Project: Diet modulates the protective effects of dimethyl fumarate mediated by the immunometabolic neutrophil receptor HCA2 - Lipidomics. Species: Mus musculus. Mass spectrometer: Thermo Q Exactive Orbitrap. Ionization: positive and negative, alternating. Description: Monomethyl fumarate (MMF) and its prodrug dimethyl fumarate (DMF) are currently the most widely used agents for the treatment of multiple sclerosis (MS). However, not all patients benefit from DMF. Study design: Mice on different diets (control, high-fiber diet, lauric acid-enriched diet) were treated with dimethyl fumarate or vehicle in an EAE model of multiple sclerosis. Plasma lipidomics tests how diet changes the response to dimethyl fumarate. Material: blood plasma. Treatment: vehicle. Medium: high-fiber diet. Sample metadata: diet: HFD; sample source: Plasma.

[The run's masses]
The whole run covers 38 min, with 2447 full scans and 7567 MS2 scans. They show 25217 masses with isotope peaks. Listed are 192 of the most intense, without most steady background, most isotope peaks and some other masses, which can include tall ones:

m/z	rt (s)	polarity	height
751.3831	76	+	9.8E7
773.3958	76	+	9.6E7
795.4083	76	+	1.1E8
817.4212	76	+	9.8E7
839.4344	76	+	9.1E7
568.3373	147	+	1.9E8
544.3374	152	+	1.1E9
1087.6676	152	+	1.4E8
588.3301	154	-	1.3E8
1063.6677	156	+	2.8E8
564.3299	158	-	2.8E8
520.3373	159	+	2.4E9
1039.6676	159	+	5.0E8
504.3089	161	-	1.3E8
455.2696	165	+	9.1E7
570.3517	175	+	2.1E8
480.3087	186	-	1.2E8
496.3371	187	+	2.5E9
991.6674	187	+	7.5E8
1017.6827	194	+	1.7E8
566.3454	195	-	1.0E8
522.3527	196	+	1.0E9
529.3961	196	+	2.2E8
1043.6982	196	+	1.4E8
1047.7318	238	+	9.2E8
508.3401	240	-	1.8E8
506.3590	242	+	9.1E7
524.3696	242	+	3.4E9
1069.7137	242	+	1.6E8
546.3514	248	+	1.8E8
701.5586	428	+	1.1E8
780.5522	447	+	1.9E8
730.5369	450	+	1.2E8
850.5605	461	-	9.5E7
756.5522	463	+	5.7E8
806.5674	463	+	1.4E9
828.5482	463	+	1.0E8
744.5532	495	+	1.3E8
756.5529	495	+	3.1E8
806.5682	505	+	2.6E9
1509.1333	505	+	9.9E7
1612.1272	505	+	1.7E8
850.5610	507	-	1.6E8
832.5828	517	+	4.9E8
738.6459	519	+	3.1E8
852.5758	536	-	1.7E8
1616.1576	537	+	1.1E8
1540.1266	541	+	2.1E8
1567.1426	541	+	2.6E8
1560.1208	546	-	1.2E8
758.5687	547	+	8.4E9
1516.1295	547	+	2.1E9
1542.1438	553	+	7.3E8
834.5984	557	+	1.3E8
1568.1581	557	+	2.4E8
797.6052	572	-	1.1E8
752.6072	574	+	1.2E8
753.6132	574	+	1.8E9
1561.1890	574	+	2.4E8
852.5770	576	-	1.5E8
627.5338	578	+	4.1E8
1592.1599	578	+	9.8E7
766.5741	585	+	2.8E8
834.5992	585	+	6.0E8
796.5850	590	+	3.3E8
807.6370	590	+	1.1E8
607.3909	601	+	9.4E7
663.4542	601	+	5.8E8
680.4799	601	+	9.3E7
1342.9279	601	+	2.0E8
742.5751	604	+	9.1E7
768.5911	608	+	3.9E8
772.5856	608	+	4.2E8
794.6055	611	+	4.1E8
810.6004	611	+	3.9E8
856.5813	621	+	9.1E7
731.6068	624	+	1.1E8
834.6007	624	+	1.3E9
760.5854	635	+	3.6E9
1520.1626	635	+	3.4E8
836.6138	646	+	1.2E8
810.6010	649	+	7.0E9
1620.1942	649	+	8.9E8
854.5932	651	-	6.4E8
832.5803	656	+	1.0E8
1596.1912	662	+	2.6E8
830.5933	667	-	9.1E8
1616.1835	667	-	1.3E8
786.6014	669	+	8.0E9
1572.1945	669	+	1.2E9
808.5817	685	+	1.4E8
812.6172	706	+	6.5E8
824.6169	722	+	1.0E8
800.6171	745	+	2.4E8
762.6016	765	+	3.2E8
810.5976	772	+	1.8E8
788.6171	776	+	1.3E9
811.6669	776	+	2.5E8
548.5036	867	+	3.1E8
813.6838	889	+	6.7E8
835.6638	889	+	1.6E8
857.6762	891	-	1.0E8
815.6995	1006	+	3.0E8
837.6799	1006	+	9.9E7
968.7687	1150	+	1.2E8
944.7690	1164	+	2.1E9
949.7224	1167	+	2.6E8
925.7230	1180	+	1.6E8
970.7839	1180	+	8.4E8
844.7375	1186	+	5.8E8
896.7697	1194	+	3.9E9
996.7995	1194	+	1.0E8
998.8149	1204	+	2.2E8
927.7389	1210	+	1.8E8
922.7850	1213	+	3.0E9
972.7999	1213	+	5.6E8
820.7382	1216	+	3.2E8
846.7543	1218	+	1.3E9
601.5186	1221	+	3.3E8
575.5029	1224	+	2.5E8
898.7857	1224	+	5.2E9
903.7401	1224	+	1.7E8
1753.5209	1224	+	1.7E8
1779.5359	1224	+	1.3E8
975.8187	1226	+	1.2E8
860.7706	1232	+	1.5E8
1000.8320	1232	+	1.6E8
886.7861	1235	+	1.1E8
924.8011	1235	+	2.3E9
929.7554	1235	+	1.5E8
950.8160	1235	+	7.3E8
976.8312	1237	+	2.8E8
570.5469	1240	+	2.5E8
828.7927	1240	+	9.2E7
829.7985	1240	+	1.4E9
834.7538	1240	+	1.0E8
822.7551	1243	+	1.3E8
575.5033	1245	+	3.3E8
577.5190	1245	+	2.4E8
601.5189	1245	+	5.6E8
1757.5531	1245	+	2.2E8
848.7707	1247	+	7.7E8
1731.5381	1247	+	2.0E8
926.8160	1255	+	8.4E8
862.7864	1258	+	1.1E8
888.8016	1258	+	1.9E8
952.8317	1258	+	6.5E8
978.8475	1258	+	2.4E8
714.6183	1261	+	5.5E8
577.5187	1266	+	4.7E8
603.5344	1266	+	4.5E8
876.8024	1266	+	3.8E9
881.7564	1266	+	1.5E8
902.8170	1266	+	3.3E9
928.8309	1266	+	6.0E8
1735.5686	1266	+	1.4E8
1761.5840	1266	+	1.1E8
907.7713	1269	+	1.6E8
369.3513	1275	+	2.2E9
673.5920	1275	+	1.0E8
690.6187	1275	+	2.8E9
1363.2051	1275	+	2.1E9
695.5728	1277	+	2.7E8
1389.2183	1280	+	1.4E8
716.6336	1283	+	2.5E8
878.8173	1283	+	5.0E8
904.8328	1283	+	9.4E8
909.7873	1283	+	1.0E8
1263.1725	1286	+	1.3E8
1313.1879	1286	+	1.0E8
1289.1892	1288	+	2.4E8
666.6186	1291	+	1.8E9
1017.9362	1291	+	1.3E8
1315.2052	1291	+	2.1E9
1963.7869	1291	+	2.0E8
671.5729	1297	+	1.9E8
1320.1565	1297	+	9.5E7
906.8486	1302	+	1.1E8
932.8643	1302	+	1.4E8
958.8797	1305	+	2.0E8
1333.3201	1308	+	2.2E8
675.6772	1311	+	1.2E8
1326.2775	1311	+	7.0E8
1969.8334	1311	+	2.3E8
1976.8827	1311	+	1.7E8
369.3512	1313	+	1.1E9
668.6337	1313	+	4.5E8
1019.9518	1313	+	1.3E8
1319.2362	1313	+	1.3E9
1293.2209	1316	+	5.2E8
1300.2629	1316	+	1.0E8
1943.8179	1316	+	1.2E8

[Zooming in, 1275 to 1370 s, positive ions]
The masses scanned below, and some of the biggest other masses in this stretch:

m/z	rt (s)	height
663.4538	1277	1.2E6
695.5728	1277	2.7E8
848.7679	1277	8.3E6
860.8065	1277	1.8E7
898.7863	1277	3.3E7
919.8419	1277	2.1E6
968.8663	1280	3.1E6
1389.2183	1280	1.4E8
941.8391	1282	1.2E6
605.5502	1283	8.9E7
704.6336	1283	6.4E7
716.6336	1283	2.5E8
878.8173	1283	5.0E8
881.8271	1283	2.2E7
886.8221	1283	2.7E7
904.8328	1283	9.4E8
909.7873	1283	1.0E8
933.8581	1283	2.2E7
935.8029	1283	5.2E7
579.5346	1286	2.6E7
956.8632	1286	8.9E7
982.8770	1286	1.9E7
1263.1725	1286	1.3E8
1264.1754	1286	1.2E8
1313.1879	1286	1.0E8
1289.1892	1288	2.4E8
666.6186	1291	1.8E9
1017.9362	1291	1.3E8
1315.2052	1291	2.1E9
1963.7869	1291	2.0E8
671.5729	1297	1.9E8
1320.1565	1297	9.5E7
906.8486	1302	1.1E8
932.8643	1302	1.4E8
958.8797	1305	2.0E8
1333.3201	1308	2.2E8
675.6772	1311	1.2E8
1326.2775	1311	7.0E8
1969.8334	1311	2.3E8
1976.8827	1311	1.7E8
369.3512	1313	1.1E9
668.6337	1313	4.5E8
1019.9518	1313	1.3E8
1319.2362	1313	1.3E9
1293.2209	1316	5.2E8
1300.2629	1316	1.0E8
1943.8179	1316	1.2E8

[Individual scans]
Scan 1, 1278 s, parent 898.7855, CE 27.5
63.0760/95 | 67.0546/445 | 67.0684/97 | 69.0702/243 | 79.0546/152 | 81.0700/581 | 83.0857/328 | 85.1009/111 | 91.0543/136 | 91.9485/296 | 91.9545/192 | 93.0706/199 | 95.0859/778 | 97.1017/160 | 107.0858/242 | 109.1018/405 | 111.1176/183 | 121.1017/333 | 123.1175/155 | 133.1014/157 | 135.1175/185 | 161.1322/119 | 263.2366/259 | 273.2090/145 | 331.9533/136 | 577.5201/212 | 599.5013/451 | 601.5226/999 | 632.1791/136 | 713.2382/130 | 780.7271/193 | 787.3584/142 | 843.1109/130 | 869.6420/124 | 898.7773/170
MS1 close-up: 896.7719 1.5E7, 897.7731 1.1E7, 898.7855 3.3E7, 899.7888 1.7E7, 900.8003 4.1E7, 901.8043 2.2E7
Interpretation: Likely formula C57H100O6 ([M+NH4]+, ion C57H104NO6+). Class: Glycerolipids.
Peak assignments:
- 67.0546 C5H7+
- 69.0702 C5H9+
- 79.0546 C6H7+
- 81.0700 C6H9+
- 83.0857 C6H11+
- 85.1009 C6H13+
- 91.0543 C7H7+
- 93.0706 C7H9+
- 95.0859 C7H11+
- 97.1017 C7H13+
- 107.0858 C8H11+
- 109.1018 C8H13+
- 111.1176 C8H15+
- 121.1017 C9H13+
- 123.1175 C9H15+
- 133.1014 C10H13+
- 135.1175 C10H15+
- 161.1322 C12H17+
- 263.2366 C18H31O+
- 273.2090 C18H27NO+•
- 577.5201 C37H69O4+
- 599.5013 C39H67O4+
- 601.5226 C39H69O4+
- 780.7271 C52H94NO3+

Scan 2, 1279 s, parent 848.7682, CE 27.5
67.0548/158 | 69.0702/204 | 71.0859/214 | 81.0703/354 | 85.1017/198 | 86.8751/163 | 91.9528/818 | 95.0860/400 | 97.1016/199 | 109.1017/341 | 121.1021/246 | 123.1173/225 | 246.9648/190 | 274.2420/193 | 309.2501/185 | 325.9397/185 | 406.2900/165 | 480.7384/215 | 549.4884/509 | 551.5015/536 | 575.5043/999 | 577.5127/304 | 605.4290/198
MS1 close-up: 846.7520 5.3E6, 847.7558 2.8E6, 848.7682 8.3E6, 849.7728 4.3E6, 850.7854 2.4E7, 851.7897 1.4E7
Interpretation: Composition C53H102NO6+; not identified further. Class: Glycerolipids.
Peak assignments:
- 67.0548 C5H7+
- 69.0702 C5H9+
- 71.0859 C5H11+
- 81.0703 C6H9+
- 85.1017 C6H13+
- 95.0860 C7H11+
- 97.1016 C7H13+
- 109.1017 C8H13+
- 121.1021 C9H13+
- 123.1173 C9H15+
- 549.4884 C35H65O4+
- 551.5015 C35H67O4+
- 575.5043 C37H67O4+
- 577.5127 C36H67NO4+•

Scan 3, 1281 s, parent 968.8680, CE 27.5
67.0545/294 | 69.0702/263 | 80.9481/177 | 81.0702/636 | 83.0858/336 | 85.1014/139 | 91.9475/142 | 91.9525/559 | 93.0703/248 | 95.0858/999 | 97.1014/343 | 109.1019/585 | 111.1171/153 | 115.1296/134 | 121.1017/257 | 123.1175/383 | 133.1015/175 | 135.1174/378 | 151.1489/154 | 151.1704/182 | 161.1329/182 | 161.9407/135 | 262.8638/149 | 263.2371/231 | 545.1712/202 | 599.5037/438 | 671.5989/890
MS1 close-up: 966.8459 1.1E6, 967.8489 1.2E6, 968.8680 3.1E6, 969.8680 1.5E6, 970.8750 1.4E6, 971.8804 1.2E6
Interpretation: Level 3: TG 59:5 | C62H110O6 | [M+NH4]+.
Peak assignments:
- 67.0545 C5H7+
- 69.0702 C5H9+
- 81.0702 C6H9+
- 83.0858 C6H11+
- 85.1014 C6H13+
- 93.0703 C7H9+
- 95.0858 C7H11+
- 97.1014 C7H13+
- 109.1019 C8H13+
- 111.1171 C8H15+
- 121.1017 C9H13+
- 123.1175 C9H15+
- 133.1015 C10H13+
- 135.1174 C10H15+
- 151.1489 C11H19+
- 161.1329 C12H17+
- 263.2371 C18H31O+
- 599.5037 C39H67O4+
- 671.5989 C44H79O4+

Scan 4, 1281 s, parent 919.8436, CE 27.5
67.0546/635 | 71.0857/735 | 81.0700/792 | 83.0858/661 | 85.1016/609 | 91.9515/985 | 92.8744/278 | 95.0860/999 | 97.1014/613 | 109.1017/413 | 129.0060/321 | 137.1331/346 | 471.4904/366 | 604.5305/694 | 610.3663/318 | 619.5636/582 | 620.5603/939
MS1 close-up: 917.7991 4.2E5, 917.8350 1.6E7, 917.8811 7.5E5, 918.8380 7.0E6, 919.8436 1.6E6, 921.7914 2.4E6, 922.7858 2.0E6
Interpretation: Composition C57H111N2O6+; not identified further. Another ion of the same compound would help confirm this.
Peak assignments:
- 67.0546 C5H7+
- 71.0857 C5H11+
- 81.0700 C6H9+
- 83.0858 C6H11+
- 85.1016 C6H13+
- 95.0860 C7H11+
- 97.1014 C7H13+
- 109.1017 C8H13+
- 129.0060 C4H3NO4+•
- 137.1331 C10H17+
- 471.4904 C29H63N2O2+
- 604.5305 C38H70NO4+
- 620.5603 C39H74NO4+

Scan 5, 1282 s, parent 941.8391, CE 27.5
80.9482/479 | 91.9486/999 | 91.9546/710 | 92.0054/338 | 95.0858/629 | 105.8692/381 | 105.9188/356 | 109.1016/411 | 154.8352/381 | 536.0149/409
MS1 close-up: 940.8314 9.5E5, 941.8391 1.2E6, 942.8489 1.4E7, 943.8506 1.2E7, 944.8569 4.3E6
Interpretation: Ion formula probably C60H110NO6+. The selected precursor is its M+1 isotope peak.

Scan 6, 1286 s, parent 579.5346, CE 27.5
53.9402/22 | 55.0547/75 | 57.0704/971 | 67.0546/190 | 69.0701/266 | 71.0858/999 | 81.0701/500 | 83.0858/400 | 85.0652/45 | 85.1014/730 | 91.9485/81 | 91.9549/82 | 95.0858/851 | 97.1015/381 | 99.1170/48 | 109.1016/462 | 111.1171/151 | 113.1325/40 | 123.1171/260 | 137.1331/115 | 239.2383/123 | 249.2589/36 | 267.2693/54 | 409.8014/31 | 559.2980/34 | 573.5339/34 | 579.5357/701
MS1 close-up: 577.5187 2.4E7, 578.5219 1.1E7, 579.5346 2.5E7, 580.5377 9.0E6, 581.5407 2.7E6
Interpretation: Composition C37H71O4+; not identified further. Class: Glycerolipids.
Peak assignments:
- 55.0547 C4H7+
- 57.0704 C4H9+
- 67.0546 C5H7+
- 69.0701 C5H9+
- 71.0858 C5H11+
- 81.0701 C6H9+
- 83.0858 C6H11+
- 85.0652 C5H9O+
- 85.1014 C6H13+
- 95.0858 C7H11+
- 97.1015 C7H13+
- 99.1170 C7H15+
- 109.1016 C8H13+
- 111.1171 C8H15+
- 123.1171 C9H15+
- 137.1331 C10H17+
- 239.2383 C16H31O+
- 267.2693 C18H35O+
- 579.5357 C37H71O4+ (precursor)

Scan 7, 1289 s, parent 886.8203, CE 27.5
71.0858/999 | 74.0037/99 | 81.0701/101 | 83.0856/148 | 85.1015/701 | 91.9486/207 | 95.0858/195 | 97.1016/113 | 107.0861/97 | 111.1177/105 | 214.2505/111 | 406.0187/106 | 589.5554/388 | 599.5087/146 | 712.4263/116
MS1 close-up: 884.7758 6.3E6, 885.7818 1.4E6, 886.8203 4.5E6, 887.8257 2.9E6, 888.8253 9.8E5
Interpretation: Ion formula probably C57H108NO5+.
Peak assignments:
- 71.0858 C5H11+
- 81.0701 C6H9+
- 83.0856 C6H11+
- 85.1015 C6H13+
- 95.0858 C7H11+
- 97.1016 C7H13+
- 107.0861 C8H11+
- 111.1177 C8H15+
- 589.5554 C39H73O3+

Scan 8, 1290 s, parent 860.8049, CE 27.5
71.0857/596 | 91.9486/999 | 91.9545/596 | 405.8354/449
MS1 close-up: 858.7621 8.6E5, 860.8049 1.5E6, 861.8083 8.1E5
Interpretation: Ion formula probably C55H106NO5+. Another ion of the same compound would help confirm this. Much of the strong signal is not assigned to this ion.

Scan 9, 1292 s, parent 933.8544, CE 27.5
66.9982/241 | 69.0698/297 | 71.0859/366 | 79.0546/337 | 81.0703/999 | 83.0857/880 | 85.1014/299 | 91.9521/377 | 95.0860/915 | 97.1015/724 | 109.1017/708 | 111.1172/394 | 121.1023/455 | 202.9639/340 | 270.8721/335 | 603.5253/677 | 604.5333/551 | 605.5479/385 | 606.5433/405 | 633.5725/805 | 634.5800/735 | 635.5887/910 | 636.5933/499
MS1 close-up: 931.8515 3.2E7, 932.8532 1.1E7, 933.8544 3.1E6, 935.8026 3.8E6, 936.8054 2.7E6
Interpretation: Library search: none. No confident formula. By mass alone: 121.1023 C9H13+, 111.1172 C8H15+, 109.1017 C8H13+, 97.1015 C7H13+, 95.0860 C7H11+, 85.1014 C6H13+, 83.0857 C6H11+, 81.0703 C6H9+, 79.0546 C6H7+, 71.0859 C5H11+, 69.0698 C5H9+.

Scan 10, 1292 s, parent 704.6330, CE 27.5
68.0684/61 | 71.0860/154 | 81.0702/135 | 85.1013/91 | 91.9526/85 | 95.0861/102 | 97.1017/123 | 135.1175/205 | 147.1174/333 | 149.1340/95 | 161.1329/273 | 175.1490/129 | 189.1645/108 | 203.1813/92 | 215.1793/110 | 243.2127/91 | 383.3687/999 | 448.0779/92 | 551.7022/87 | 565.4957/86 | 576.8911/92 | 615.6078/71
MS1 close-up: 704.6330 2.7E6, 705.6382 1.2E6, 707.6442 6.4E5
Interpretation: Likely formula C48H78O2 ([M+NH4]+, ion C48H82NO2+). Class: Steroids and steroid derivatives.
Peak assignments:
- 71.0860 C5H11+
- 81.0702 C6H9+
- 85.1013 C6H13+
- 95.0861 C7H11+
- 97.1017 C7H13+
- 135.1175 C10H15+
- 147.1174 C11H15+
- 149.1340 C11H17+
- 161.1329 C12H17+
- 175.1490 C13H19+
- 189.1645 C14H21+
- 203.1813 C15H23+
- 215.1793 C16H23+
- 243.2127 C18H27+
- 383.3687 C28H47+
- 565.4957 C39H65O2+
- 615.6078 C42H79O2+
Ranked candidates for C48H78O2 [M+NH4]+:
- CCCCCC=CCC=CCC=CCCCCCCC(=O)OC1CCC2(C)C(=CCC3C2CCC2(C)C(C(C)C=CC(C)C(C)C)CCC32)C1 0.50
- CCC=CCC=CCC=CCC=CCCCCCC(=O)OC1CCC2(C)C(=CCC3C2CCC2(C)C(C(C)CCC(CC)C(C)C)CCC32)C1 0.06
- none of these 0.44

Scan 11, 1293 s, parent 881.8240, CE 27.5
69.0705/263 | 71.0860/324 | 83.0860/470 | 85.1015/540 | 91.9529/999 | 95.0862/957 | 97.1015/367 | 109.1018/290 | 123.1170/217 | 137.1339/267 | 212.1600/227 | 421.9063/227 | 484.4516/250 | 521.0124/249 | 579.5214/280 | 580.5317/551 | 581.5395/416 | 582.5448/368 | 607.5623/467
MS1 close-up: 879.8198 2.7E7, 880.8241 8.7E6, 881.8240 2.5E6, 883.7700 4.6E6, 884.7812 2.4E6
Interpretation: Ion formula probably C54H109N2O6+. Another ion of the same compound would help confirm this.
Peak assignments:
- 69.0705 C5H9+
- 71.0860 C5H11+
- 83.0860 C6H11+
- 85.1015 C6H13+
- 95.0862 C7H11+
- 97.1015 C7H13+
- 109.1018 C8H13+
- 123.1170 C9H15+
- 137.1339 C10H17+
- 484.4516 C33H58NO+
- 580.5317 C36H70NO4+
- 582.5448 C36H72NO4+

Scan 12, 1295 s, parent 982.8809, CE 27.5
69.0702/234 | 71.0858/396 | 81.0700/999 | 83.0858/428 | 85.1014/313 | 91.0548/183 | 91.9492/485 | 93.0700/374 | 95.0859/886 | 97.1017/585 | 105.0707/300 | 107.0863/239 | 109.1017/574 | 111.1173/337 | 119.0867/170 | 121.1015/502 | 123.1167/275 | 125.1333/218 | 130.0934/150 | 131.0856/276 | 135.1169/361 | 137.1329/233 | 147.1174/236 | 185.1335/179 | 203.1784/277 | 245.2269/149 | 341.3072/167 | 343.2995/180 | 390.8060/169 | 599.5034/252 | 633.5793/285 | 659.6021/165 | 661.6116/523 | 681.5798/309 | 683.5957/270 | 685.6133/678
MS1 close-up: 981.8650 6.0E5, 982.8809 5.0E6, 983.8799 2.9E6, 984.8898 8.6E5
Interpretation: Lipid: TG 60:5 (C63H112O6, [M+NH4]+). Sum composition; the individual chains are not resolved.
Peak assignments:
- 69.0702 C5H9+
- 71.0858 C5H11+
- 81.0700 C6H9+
- 83.0858 C6H11+
- 85.1014 C6H13+
- 91.0548 C7H7+
- 93.0700 C7H9+
- 95.0859 C7H11+
- 97.1017 C7H13+
- 105.0707 C8H9+
- 107.0863 C8H11+
- 109.1017 C8H13+
- 111.1173 C8H15+
- 119.0867 C9H11+
- 121.1015 C9H13+
- 123.1167 C9H15+
- 125.1333 C9H17+
- 131.0856 C10H11+
- 135.1169 C10H15+
- 137.1329 C10H17+
- 147.1174 C11H15+
- 185.1335 C14H17+
- 245.2269 C18H29+
- 341.3072 C21H41O3+
- 343.2995 C24H39O+
- 599.5034 C39H67O4+
- 633.5793 C41H77O4+
- 659.6021 C43H79O4+
- 661.6116 C43H81O4+
- 681.5798 C45H77O4+
- 683.5957 C45H79O4+
- 685.6133 C45H81O4+

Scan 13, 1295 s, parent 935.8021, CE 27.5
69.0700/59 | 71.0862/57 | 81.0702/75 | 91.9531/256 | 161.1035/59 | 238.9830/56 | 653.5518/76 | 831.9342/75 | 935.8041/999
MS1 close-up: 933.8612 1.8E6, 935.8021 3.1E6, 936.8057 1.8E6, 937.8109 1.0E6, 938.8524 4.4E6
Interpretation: Ion formula probably C59H108NaO6+. This scan alone may not settle the call.

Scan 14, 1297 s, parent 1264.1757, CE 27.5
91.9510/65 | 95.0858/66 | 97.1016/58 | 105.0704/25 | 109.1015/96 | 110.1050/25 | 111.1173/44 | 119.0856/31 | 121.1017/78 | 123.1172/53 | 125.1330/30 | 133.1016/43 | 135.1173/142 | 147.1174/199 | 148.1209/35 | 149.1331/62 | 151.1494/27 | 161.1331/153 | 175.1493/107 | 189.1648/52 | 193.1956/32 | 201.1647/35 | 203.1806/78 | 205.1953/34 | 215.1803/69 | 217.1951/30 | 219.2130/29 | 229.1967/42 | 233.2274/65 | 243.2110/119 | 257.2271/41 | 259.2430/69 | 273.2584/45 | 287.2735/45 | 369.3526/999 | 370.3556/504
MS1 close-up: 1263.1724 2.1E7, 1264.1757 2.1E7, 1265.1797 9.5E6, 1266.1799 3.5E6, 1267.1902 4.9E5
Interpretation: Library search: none. No confident formula. By mass alone: 161.1331 C12H17+, 149.1331 C11H17+, 147.1174 C11H15+, 135.1173 C10H15+, 123.1172 C9H15+, 121.1017 C9H13+, 109.1015 C8H13+, 97.1016 C7H13+, 95.0858 C7H11+.

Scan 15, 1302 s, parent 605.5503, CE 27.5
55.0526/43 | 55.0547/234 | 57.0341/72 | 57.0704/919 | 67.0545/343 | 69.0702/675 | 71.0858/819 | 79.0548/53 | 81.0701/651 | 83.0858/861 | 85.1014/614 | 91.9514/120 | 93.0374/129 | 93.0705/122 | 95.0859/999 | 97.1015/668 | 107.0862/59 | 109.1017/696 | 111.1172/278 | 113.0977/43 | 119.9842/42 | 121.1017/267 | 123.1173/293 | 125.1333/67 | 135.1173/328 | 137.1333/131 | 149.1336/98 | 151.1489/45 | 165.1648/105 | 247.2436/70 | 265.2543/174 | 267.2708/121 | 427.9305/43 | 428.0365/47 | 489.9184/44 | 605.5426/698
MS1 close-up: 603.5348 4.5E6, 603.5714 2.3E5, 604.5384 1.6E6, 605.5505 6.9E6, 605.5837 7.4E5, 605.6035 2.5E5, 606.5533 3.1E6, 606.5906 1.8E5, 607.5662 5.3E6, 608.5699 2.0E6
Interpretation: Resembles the [M+H-H2O]+ spectrum of DG 34:1 (m/z 577.5190); the precursor differs by +C2H4. Ion formula C39H73O4+. Probably C2H4 more (chain two carbons longer, or two methyls); the site is not known. The scaffold is a hypothesis.
Peak assignments:
- 55.0547 C4H7+
- 57.0704 C4H9+
- 67.0545 C5H7+
- 69.0702 C5H9+
- 71.0858 C5H11+
- 79.0548 C6H7+
- 81.0701 C6H9+
- 83.0858 C6H11+
- 85.1014 C6H13+
- 93.0705 C7H9+
- 95.0859 C7H11+
- 97.1015 C7H13+
- 107.0862 C8H11+
- 109.1017 C8H13+
- 111.1172 C8H15+
- 121.1017 C9H13+
- 123.1173 C9H15+
- 125.1333 C9H17+
- 135.1173 C10H15+
- 137.1333 C10H17+
- 149.1336 C11H17+
- 151.1489 C11H19+
- 165.1648 C12H21+
- 247.2436 C18H31+
- 265.2543 C18H33O+
- 267.2708 C18H35O+

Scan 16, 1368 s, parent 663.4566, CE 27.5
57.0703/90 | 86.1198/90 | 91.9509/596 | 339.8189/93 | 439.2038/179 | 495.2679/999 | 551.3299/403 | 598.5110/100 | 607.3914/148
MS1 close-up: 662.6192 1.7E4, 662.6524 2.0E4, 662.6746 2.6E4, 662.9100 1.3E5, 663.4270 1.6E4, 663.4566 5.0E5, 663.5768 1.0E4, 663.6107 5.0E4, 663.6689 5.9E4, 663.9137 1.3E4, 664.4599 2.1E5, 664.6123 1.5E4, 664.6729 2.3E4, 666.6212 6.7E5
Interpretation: [M+H]+ of C42H63O4P, probably Tris(2,4-di-tert-butylphenyl)phosphate, CC(C)(C)c1ccc(OP(=O)(Oc2ccc(C(C)(C)C)cc2C(C)(C)C)Oc2ccc(C(C)(C)C)cc2C(C)(C)C)c(C(C)(C)C)c1.
Peak assignments:
- 57.0703 C4H9+ (piece *C(C)(C)C)
- 439.2038 C26H32O4P+
- 495.2679 C30H40O4P+
- 551.3299 C34H48O4P+
- 607.3914 C38H56O4P+
Ranked candidates for C42H63O4P [M+H]+:
- Tris(2,4-di-tert-butylphenyl)phosphate, CC(C)(C)c1ccc(OP(=O)(Oc2ccc(C(C)(C)C)cc2C(C)(C)C)Oc2ccc(C(C)(C)C)cc2C(C)(C)C)c(C(C)(C)C)c1 0.75
- tris(3,5-ditert-butylphenyl) phosphate, CC(C)(C)c1cc(OP(=O)(Oc2cc(C(C)(C)C)cc(C(C)(C)C)c2)Oc2cc(C(C)(C)C)cc(C(C)(C)C)c2)cc(C(C)(C)C)c1 0.04
- none of these 0.21

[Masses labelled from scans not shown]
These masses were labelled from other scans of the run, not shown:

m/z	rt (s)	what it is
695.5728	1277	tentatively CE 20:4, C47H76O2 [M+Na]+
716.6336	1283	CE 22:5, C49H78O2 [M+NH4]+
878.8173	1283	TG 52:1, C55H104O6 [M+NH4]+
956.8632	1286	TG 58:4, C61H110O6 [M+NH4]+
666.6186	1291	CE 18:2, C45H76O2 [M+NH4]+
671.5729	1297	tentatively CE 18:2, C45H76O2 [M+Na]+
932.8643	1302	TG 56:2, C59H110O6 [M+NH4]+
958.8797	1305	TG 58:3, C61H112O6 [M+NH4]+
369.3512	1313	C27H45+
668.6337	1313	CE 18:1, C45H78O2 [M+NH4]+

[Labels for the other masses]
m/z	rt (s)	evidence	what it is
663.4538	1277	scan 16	likely Tris(2,4-di-tert-butylphenyl)phosphate, C42H63O4P [M+H]+, usually a lab contaminant
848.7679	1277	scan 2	C53H102NO6+
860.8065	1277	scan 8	tentatively C55H106NO5+ (the spectrum may be mixed)
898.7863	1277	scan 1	probably C57H100O6 [M+NH4]+
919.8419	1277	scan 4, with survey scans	probably an isotope peak of 916.8315, and not the ion that its scan alone suggests
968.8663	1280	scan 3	TG 59:5, C62H110O6 [M+NH4]+
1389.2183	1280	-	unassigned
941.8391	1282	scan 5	perhaps an isotope peak of C60H110NO6+
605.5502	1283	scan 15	C39H73O4+
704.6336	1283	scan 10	probably C48H78O2 [M+NH4]+
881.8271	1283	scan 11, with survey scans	probably an isotope peak of 878.8173, and not the ion that its scan alone suggests
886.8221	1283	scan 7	tentatively C57H108NO5+
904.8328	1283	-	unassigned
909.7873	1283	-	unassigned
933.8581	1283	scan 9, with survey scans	probably an isotope peak of 930.8479
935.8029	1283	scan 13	tentatively C59H108NaO6+
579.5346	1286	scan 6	C37H71O4+
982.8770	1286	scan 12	TG 60:5, C63H112O6 [M+NH4]+
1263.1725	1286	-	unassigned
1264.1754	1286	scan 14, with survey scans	probably an isotope peak of 1263.1725
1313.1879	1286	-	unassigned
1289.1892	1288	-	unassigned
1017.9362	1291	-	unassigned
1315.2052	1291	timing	probably [2M+NH4]+ of the molecule that gives 666.6186 (CE 18:2)
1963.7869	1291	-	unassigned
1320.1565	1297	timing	probably [2M+Na]+ of the molecule that gives 671.5729 (tentatively CE 18:2)
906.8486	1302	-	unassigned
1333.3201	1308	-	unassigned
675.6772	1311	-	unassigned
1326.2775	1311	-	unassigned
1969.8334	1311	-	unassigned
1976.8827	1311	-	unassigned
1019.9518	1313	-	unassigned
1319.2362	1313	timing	probably [2M+NH4]+ of the molecule that gives 668.6337 (CE 18:1)
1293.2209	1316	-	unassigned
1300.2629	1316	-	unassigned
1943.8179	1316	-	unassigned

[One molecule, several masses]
- At 1291 s, 2 masses probably come from one molecule, CE 18:2 (C45H76O2): 666.6186 [M+NH4]+ and 1315.2052 [2M+NH4]+.
- At 1297 s, 2 masses probably come from one molecule, tentatively CE 18:2 (C45H76O2): 671.5729 [M+Na]+ and 1320.1565 [2M+Na]+.
- At 1313 s, 2 masses probably come from one molecule, CE 18:1 (C45H78O2): 668.6337 [M+NH4]+ and 1319.2362 [2M+NH4]+.